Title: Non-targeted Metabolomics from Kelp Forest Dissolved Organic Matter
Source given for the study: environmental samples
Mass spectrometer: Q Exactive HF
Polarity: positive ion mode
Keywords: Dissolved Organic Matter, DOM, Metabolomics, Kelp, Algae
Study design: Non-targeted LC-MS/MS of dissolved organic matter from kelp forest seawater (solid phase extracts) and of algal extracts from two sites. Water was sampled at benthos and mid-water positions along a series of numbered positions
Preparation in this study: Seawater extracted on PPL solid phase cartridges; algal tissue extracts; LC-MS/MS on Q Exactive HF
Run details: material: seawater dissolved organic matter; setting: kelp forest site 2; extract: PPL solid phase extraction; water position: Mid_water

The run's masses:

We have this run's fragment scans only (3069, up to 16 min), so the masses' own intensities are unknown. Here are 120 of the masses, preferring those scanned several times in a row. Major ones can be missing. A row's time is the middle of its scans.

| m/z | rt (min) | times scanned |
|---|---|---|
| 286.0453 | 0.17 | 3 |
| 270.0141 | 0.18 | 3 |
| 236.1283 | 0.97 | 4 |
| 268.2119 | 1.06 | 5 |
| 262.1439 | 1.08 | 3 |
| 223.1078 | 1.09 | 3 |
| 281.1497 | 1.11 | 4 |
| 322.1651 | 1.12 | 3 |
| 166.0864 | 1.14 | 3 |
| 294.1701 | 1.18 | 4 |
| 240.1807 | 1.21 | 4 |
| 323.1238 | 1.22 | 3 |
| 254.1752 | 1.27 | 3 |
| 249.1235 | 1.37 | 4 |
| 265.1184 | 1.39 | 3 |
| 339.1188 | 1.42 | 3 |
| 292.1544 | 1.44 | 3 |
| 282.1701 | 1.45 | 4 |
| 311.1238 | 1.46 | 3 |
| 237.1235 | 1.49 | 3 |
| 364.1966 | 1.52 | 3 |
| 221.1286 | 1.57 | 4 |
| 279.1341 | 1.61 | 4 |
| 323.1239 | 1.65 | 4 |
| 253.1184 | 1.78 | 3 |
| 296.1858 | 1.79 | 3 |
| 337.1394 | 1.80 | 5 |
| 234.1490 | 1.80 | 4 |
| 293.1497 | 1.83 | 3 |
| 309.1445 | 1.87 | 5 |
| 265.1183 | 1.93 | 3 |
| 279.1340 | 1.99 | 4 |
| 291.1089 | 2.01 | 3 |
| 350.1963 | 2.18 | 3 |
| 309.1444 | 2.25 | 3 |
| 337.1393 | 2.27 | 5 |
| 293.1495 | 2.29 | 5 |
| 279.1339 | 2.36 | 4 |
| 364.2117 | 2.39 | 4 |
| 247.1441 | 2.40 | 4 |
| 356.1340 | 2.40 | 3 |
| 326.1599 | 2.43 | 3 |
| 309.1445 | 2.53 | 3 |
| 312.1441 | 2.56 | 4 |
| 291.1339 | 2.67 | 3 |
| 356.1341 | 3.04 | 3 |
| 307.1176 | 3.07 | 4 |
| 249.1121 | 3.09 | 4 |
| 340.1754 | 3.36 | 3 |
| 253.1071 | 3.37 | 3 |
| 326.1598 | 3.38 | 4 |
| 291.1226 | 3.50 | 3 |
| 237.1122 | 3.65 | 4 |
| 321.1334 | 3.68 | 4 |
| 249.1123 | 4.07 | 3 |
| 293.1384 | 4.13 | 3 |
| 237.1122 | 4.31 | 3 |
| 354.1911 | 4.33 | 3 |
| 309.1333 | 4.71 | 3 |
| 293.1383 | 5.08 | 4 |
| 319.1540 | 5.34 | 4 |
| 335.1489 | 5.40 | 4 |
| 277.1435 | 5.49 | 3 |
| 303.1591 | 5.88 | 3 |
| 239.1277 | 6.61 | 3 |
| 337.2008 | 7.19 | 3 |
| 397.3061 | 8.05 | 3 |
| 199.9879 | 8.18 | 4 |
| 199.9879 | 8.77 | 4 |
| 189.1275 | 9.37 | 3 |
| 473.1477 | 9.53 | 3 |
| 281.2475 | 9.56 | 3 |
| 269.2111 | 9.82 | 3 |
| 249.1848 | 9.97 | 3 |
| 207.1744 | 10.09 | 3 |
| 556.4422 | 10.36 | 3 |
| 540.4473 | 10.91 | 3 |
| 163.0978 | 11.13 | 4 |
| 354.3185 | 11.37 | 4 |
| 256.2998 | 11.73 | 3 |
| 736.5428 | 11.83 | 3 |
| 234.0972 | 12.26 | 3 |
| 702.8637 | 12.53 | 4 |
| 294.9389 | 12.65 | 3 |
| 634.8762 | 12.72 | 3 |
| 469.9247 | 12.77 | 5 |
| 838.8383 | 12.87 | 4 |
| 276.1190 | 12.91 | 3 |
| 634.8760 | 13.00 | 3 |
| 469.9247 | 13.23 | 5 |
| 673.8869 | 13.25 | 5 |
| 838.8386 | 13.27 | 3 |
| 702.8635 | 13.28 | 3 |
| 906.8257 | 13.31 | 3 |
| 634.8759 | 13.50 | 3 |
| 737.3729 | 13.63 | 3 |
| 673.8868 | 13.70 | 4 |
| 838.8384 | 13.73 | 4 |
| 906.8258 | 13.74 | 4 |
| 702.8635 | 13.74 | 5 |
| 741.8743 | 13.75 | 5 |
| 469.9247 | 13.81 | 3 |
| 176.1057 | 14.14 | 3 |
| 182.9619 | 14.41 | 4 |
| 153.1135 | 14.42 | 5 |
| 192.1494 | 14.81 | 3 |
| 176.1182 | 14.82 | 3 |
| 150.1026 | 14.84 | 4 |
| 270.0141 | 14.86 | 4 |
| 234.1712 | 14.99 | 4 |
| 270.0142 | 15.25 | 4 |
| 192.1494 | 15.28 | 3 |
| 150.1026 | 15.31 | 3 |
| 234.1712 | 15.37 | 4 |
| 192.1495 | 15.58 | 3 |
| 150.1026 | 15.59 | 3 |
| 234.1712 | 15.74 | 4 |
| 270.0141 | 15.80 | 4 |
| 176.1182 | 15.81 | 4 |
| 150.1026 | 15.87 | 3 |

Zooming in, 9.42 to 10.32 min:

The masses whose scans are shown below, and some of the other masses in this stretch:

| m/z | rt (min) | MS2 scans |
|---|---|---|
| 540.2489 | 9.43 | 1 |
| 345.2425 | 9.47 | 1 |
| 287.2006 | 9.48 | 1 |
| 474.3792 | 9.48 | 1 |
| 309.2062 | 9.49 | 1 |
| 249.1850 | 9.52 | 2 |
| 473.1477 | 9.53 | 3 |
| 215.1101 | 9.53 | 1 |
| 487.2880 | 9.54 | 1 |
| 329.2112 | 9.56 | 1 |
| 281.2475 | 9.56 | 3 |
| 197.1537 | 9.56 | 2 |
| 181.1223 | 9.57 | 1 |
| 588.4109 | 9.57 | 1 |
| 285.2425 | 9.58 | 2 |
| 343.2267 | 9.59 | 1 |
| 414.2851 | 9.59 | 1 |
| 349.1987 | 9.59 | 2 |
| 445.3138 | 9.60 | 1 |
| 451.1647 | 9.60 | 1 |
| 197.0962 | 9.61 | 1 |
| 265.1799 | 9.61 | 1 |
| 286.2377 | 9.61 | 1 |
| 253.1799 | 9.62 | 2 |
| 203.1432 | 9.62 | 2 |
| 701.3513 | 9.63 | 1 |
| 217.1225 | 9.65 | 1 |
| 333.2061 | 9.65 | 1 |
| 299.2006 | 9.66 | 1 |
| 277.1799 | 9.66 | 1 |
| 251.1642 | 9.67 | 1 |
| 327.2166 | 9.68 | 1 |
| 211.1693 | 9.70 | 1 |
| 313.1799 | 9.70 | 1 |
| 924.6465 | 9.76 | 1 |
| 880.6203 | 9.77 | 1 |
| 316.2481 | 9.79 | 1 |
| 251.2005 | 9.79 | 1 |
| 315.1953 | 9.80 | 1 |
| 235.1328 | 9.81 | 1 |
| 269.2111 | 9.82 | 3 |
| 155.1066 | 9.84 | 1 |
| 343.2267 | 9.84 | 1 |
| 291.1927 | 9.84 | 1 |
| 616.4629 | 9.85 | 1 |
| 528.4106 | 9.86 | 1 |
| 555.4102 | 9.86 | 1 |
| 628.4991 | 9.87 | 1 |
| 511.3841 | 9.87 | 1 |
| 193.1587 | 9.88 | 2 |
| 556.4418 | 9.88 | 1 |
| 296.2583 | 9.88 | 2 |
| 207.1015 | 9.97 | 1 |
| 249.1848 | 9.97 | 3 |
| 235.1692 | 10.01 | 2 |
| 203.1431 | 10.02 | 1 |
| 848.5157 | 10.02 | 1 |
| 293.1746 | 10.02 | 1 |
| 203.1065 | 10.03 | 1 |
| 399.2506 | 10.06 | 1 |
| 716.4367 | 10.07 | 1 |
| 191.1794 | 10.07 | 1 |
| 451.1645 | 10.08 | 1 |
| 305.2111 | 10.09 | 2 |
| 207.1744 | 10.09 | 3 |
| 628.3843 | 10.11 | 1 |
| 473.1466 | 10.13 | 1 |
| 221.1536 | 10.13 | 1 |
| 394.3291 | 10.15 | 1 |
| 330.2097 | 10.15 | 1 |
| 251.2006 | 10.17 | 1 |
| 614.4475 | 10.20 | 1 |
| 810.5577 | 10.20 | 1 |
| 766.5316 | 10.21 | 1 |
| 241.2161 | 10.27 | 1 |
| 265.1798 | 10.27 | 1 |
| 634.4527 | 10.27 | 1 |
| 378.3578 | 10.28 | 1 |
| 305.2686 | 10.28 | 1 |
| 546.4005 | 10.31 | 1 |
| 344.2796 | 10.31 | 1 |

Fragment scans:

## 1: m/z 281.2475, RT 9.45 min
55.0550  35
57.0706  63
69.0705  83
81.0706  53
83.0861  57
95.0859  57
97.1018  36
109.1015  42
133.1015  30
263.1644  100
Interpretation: Assigned ions: 95.0859 C7H11+, 83.0861 C6H11+, 69.0705 C5H9+, 57.0706 C4H9+. Ion formula C18H33O2+; adduct and structure open. Confidence 1.00.

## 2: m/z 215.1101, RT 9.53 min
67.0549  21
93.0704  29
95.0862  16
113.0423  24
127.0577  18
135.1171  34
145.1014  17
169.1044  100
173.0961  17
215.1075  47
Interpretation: Ion C11H19O2S+, likely [M+H]+ of C11H18O2S; structure open. Confidence 0.83.

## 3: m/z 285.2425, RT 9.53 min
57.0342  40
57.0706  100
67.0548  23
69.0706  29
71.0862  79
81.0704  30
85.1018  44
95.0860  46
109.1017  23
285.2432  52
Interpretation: Assigned product ions: 71.0862 C5H11+, 57.0706 C4H9+. Ion C17H33O3+, likely [M+H-H2O]+ of C17H34O4; structure open. Confidence 0.83. Likely class: Glycerolipids.

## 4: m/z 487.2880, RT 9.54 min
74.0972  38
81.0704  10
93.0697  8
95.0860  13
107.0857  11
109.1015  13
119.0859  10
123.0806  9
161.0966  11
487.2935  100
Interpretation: Low-mass fragments fit 119.0859 C9H11+, 109.1015 C8H13+, 107.0857 C8H11+, 95.0860 C7H11+, 81.0704 C6H9+.

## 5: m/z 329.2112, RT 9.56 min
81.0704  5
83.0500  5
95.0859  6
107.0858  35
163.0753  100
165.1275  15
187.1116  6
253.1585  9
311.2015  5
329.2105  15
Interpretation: Assigned ions: 253.1585 C18H21O+, 187.1116 C13H15O+, 165.1275 C11H17O+, 163.0753 C10H11O2+, 107.0858 C8H11+, 95.0859 C7H11+. Ion formula C21H29O3+; adduct and structure open. Confidence 1.00.

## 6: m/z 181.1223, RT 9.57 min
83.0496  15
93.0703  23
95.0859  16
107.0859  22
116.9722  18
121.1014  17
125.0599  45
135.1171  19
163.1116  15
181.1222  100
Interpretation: Fragment formulas: 125.0599 C7H9O2+, 93.0703 C7H9+. Ion C11H17O2+, likely [M+H]+ of C11H16O2; structure open. Confidence 0.93.

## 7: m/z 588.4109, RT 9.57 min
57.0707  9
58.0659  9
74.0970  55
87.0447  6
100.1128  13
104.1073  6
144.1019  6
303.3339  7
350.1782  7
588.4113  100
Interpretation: Candidate ion formulas, none certain: C31H58NO9+, score 0.57. Low-mass fragments fit 144.1019 C7H14NO2+, 104.1073 C5H14NO+, 100.1128 C6H14N+, 87.0447 C4H7O2+, 74.0970 C4H12N+.

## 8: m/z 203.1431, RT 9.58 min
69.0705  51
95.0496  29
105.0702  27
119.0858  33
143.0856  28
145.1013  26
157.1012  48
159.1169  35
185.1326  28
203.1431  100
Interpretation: Fragment formulas: 159.1169 C12H15+, 157.1012 C12H13+, 119.0858 C9H11+, 69.0705 C5H9+. Ion formula C14H19O+; adduct and structure open. Confidence 1.00.

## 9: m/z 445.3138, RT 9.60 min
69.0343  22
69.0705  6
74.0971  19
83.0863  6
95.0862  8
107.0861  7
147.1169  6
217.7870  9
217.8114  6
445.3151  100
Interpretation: Low-mass fragments fit 147.1169 C11H15+, 107.0861 C8H11+, 95.0862 C7H11+, 74.0971 C4H12N+, 69.0705 C5H9+.

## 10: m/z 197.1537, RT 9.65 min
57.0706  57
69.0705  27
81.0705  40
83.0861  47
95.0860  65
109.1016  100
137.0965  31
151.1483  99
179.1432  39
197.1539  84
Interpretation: Peaks explained: 151.1483 C11H19+, 109.1016 C8H13+, 95.0860 C7H11+. Ion formula C12H21O2+; adduct and structure open. Confidence 1.00.

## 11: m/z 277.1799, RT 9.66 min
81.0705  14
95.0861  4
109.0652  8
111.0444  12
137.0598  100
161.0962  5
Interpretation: Assigned ions: 161.0962 C11H13O+, 137.0598 C8H9O2+, 111.0444 C6H7O2+, 109.0652 C7H9O+, 95.0861 C7H11+, 81.0705 C6H9+. Ion formula C17H25O3+; adduct and structure open. Confidence 1.00.

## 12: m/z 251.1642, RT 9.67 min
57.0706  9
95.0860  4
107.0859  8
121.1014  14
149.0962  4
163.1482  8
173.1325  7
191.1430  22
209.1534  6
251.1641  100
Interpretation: Assigned ions: 191.1430 C13H19O+, 121.1014 C9H13+, 107.0859 C8H11+, 57.0706 C4H9+. Ion formula C15H23O3+; adduct and structure open. Confidence 1.00.

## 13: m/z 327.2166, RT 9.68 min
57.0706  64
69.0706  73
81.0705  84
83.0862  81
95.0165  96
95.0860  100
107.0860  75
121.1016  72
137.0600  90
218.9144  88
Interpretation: Peaks explained: 137.0600 C8H9O2+, 95.0860 C7H11+. Ion formula probably C18H31O5+. Confidence 0.84.

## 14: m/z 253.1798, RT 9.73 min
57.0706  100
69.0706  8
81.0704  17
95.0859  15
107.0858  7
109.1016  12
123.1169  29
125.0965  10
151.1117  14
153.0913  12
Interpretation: Fragments: 153.0913 C9H13O2+, 151.1117 C10H15O+, 123.1169 C9H15+, 95.0859 C7H11+, 81.0704 C6H9+, 57.0706 C4H9+. Ion formula C15H25O3+; adduct and structure open. Confidence 1.00.

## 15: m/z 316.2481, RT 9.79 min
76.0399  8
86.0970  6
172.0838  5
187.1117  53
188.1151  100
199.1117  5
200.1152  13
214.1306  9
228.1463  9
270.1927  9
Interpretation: Low-mass fragments fit 86.0970 C5H12N+, 76.0399 C2H6NO2+.

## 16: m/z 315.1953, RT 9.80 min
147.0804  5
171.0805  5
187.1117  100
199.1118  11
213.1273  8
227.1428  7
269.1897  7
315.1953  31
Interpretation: Assigned product ions: 199.1118 C14H15O+, 187.1117 C13H15O+. Neutral formula C20H26O3 ([M+H]+); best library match 1,4a-dimethyl-9-oxo-7-propan-2-yl-3,4,10,10a-tetrahydro-2H-phenanthrene-1-carboxylic acid, SMILES c1c(C(C)C)ccc2c1C(=O)CC1C(C)(C(=O)O)CCCC21C. Belongs to Lipids and lipid-like molecules > Prenol lipids.

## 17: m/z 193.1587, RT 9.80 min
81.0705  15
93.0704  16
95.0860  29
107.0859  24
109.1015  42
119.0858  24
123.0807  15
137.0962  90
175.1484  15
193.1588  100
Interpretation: Fragments: 137.0962 C9H13O+, 109.1015 C8H13+. Ion formula C13H21O+; adduct and structure open. Confidence 1.00.
Structure candidates, most likely first: 0.08 Ionone, CC(=O)C=CC1C(C)=CCCC1(C)C as [M+H]+; 0.04 2-(3-hydroxy-3-methylbutyl)-4,4-dimethylcyclohex-2-en-1-one, CC(C)(O)CCC1=CC(C)(C)CCC1=O as [M+H-H2O]+; 0.03 2-butyl-4,4-dimethyl-6-methylidenecyclohex-2-en-1-one, C=C1CC(C)(C)C=C(CCCC)C1=O as [M+H]+; 0.85 something else

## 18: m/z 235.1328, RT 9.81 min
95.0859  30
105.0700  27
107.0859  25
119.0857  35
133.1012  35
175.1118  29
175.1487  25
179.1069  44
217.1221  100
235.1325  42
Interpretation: Peaks explained: 217.1221 C14H17O2+, 179.1069 C11H15O2+, 119.0857 C9H11+. Ion C14H19O3+, likely [M+H]+ of C14H18O3; structure open. Confidence 0.83.

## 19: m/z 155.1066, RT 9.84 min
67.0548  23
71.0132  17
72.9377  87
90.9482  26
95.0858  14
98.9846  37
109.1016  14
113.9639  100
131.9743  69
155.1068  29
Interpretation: Assigned ions: 95.0858 C7H11+, 71.0132 C3H3O2+, 67.0548 C5H7+. Ion C9H15O2+, likely [M+H]+ of C9H14O2; structure open. Much of the strong signal is not assigned to this ion.

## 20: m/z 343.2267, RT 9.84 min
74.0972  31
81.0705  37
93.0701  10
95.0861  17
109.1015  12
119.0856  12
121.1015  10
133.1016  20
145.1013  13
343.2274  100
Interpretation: Ion formula C22H31O3+; adduct and structure open. Confidence 1.00.
Structure candidates for C22H32O4 [M+H-H2O]+, most likely first: 0.27 Iloprost, CC#CCC(C)C(O)C=CC1C(O)CC2CC(=CCCCC(=O)O)CC21; 0.73 something else

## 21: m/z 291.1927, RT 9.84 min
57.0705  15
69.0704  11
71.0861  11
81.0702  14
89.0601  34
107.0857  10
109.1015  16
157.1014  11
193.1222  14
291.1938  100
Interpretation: Low-mass fragments fit 109.1015 C8H13+, 89.0601 C4H9O2+, 81.0702 C6H9+, 69.0704 C5H9+, 57.0705 C4H9+. Commonly read as 89.0601 (polyethylene glycol unit), though other structures fit.

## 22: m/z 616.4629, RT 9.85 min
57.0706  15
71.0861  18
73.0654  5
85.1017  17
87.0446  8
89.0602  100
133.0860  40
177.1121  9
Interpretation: Assigned ions: 133.0860 C6H13O3+, 89.0602 C4H9O2+, 85.1017 C6H13+, 71.0861 C5H11+. Ion C30H66NO11+, likely [M+NH4]+ of C30H62O11; structure open. Confidence 0.99. Likely class: Organooxygen compounds.
Structure candidates for C30H62O11 [M+NH4]+, most likely first: 0.46 CCCCCCCCCCOCCOCCOCCOCCOCCOCCOCCOCCOCCOCCO; 0.54 something else

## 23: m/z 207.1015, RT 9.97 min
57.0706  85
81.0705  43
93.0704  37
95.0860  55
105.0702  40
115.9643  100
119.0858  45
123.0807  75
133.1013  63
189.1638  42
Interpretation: Peaks explained: 133.1013 C10H13+, 123.0807 C8H11O+, 119.0858 C9H11+, 95.0860 C7H11+, 81.0705 C6H9+, 57.0706 C4H9+. Ion formula C12H15O3+; adduct and structure open. Confidence 1.00.

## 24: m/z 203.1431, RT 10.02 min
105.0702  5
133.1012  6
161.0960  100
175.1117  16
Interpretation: Peaks explained: 175.1117 C12H15O+, 161.0960 C11H13O+, 133.1012 C10H13+, 105.0702 C8H9+. Ion formula C14H19O+; adduct and structure open. Confidence 1.00.

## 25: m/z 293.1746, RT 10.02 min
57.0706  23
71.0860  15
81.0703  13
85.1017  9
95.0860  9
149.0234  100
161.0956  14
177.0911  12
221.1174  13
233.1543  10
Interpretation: Assigned ions: 149.0234 C8H5O3+, 71.0860 C5H11+, 57.0706 C4H9+. Ion C17H25O4+, likely [M+H]+ of C17H24O4; structure open. Confidence 0.93. Likely class: Benzene and substituted derivatives.
Structure candidates for C17H24O4 [M+H]+, most likely first: 0.07 monoisononyl phthalate, CC(C)CCCCCCOC(=O)c1ccccc1C(=O)O; 0.05 2-nonoxycarbonylbenzoic acid, CCCCCCCCCOC(=O)c1ccccc1C(=O)O; 0.88 something else

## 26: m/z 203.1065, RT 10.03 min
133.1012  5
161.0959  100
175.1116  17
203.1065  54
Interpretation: Fragments: 175.1116 C12H15O+, 161.0959 C11H13O+, 133.1012 C10H13+. Ion formula C13H15O2+; adduct and structure open. Confidence 1.00.

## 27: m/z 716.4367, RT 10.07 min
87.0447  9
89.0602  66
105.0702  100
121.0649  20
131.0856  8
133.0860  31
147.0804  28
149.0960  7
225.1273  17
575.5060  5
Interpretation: Assigned ions: 225.1273 C16H17O+, 147.0804 C10H11O+, 121.0649 C8H9O+, 105.0702 C8H9+. Ion formula probably C40H62NO10+. Confidence 0.57.

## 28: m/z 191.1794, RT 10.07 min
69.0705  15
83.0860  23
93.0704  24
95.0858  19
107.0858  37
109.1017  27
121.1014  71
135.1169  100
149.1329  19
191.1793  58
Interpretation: Fragment formulas: 135.1169 C10H15+, 121.1014 C9H13+, 109.1017 C8H13+, 107.0858 C8H11+, 93.0704 C7H9+, 83.0860 C6H11+. Ion formula C14H23+; adduct and structure open. Confidence 1.00.

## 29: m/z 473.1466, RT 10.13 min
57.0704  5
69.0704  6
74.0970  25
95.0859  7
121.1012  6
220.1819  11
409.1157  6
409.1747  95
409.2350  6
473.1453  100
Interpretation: Low-mass fragments fit 121.1012 C9H13+, 95.0859 C7H11+, 74.0970 C4H12N+, 69.0704 C5H9+, 57.0704 C4H9+.

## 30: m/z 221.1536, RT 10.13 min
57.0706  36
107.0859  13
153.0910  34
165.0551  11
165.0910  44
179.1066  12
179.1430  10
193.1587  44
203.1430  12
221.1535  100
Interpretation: Assigned product ions: 193.1587 C13H21O+, 165.0910 C10H13O2+, 57.0706 C4H9+. Ion C14H21O2+, likely [M+H]+ of C14H20O2; structure open. Confidence 0.93.

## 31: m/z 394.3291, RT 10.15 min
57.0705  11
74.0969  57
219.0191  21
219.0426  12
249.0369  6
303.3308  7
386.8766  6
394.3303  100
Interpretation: Low-mass fragments fit 74.0969 C4H12N+, 57.0705 C4H9+.

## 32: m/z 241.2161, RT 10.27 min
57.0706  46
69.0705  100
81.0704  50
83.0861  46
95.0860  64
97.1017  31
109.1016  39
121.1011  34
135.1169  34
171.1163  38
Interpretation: Ion formula probably C15H29O2+. The call may need more than this one scan. Confidence 0.78.

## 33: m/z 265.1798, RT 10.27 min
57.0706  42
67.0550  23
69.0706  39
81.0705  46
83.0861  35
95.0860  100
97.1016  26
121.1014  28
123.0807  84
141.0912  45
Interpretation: Ion formula C16H25O3+; adduct and structure open. A better scan would help confirm this. Confidence 0.97.

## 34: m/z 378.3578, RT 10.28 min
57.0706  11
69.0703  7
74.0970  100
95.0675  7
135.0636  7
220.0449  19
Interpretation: Peaks explained: 69.0703 C5H9+, 57.0706 C4H9+. Ion formula probably C21H48NO4+. Confidence 0.60.

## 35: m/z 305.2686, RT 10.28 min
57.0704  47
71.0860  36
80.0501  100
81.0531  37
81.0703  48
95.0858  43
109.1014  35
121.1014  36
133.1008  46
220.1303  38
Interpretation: Ion formula C17H37O4+; adduct and structure open. Confidence 0.97. Likely class: Organooxygen compounds. A better scan would help confirm this.

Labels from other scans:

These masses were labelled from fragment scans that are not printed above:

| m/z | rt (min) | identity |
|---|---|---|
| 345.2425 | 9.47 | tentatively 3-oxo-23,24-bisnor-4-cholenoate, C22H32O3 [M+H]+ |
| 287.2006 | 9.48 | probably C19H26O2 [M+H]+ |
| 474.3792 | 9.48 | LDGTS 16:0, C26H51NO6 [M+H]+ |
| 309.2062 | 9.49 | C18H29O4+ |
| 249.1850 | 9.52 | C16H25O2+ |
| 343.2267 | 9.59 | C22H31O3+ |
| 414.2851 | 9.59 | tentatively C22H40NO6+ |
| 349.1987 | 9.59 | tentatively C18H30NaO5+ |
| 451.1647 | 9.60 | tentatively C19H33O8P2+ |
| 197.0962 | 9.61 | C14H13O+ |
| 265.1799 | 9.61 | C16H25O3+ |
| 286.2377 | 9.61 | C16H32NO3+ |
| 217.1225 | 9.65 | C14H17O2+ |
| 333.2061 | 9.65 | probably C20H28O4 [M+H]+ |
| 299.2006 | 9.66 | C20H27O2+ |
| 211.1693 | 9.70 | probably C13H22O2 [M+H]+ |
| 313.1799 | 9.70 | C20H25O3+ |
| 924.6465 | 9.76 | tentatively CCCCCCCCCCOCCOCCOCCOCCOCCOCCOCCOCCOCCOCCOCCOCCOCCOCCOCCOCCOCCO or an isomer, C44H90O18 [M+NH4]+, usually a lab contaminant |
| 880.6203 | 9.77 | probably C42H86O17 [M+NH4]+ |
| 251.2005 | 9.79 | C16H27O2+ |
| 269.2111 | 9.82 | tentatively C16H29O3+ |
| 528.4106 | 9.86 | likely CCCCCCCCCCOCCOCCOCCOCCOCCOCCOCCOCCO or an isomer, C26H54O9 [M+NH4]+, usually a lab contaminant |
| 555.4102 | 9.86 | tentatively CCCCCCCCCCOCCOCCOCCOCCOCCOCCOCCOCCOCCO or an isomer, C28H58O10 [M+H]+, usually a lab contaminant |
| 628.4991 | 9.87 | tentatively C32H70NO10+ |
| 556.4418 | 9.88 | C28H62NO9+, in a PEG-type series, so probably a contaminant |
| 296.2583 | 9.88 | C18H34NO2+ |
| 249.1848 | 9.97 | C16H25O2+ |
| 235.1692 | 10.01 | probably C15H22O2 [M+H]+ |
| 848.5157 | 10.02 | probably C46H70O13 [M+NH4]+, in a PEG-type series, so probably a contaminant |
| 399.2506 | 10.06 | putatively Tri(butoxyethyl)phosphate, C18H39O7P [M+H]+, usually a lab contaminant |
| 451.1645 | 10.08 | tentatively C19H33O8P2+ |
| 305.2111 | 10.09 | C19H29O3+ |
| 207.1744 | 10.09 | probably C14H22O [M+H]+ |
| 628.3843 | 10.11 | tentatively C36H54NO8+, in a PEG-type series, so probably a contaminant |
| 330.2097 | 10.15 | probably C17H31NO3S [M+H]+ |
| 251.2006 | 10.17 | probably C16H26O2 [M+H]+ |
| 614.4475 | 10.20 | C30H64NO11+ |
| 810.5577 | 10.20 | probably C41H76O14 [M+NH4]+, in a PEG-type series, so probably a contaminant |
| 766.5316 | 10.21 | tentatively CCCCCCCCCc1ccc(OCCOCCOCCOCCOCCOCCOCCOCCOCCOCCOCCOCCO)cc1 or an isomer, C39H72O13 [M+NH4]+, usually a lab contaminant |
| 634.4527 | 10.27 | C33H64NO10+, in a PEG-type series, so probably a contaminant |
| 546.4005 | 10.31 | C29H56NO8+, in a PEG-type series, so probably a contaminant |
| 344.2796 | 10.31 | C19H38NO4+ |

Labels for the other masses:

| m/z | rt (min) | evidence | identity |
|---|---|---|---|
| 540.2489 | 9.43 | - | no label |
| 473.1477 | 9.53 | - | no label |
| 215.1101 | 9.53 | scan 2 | probably C11H18O2S [M+H]+ |
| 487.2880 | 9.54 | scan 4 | no label |
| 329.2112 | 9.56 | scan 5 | C21H29O3+ |
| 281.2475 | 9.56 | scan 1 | C18H33O2+ |
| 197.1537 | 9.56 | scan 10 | C12H21O2+ |
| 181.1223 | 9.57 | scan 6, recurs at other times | probably C11H16O2 [M+H]+ (perhaps background, or a peak's tail) |
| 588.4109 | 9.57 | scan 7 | no label |
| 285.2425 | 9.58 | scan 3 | probably C17H34O4 [M+H-H2O]+ |
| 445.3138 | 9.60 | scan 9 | no label |
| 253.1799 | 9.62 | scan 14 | C15H25O3+ |
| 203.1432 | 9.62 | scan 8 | C14H19O+ |
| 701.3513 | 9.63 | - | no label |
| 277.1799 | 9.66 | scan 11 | C17H25O3+ |
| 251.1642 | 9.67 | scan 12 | C15H23O3+ |
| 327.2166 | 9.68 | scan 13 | tentatively C18H31O5+ |
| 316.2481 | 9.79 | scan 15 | no label |
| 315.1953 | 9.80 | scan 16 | putatively 1,4a-dimethyl-9-oxo-7-propan-2-yl-3,4,10,10a-tetrahydro-2H-phenanthrene-1-carboxylic acid, C20H26O3 [M+H]+ |
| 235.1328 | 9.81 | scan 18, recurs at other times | probably C14H18O3 [M+H]+ (perhaps background, or a peak's tail) |
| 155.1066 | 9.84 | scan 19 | probably C9H14O2 [M+H]+ (the spectrum may be mixed) |
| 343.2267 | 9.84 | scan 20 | C22H31O3+ |
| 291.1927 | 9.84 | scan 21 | no label |
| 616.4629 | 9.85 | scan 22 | probably C30H62O11 [M+NH4]+, in a PEG-type series, so probably a contaminant |
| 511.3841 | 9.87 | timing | probably [M+H]+ of the molecule that gives 528.4106 (likely CCCCCCCCCCOCCOCCOCCOCCOCCOCCOCCOCCO or an isomer), usually a lab contaminant |
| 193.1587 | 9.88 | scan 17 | C13H21O+ |
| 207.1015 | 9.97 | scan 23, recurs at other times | C12H15O3+ (perhaps background, or a peak's tail) |
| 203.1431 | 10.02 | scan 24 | C14H19O+ |
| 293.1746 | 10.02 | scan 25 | probably C17H24O4 [M+H]+ |
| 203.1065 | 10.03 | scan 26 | C13H15O2+ |
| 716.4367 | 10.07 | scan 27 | tentatively C40H62NO10+, in a PEG-type series, so probably a contaminant |
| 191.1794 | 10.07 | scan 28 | C14H23+ |
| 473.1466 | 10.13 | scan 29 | no label |
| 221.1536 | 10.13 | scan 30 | probably C14H20O2 [M+H]+ |
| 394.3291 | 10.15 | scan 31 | no label |
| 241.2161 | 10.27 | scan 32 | tentatively C15H29O2+ |
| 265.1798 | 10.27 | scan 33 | probably C16H25O3+ |
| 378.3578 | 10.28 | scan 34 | tentatively C21H48NO4+, in a PEG-type series, so probably a contaminant |
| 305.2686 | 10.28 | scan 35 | probably C17H37O4+ |

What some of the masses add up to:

- At 9.86 min, 2 masses probably come from one molecule, likely CCCCCCCCCCOCCOCCOCCOCCOCCOCCOCCOCCO or an isomer (C26H54O9), usually a lab contaminant: 528.4106 [M+NH4]+ and 511.3841 [M+H]+.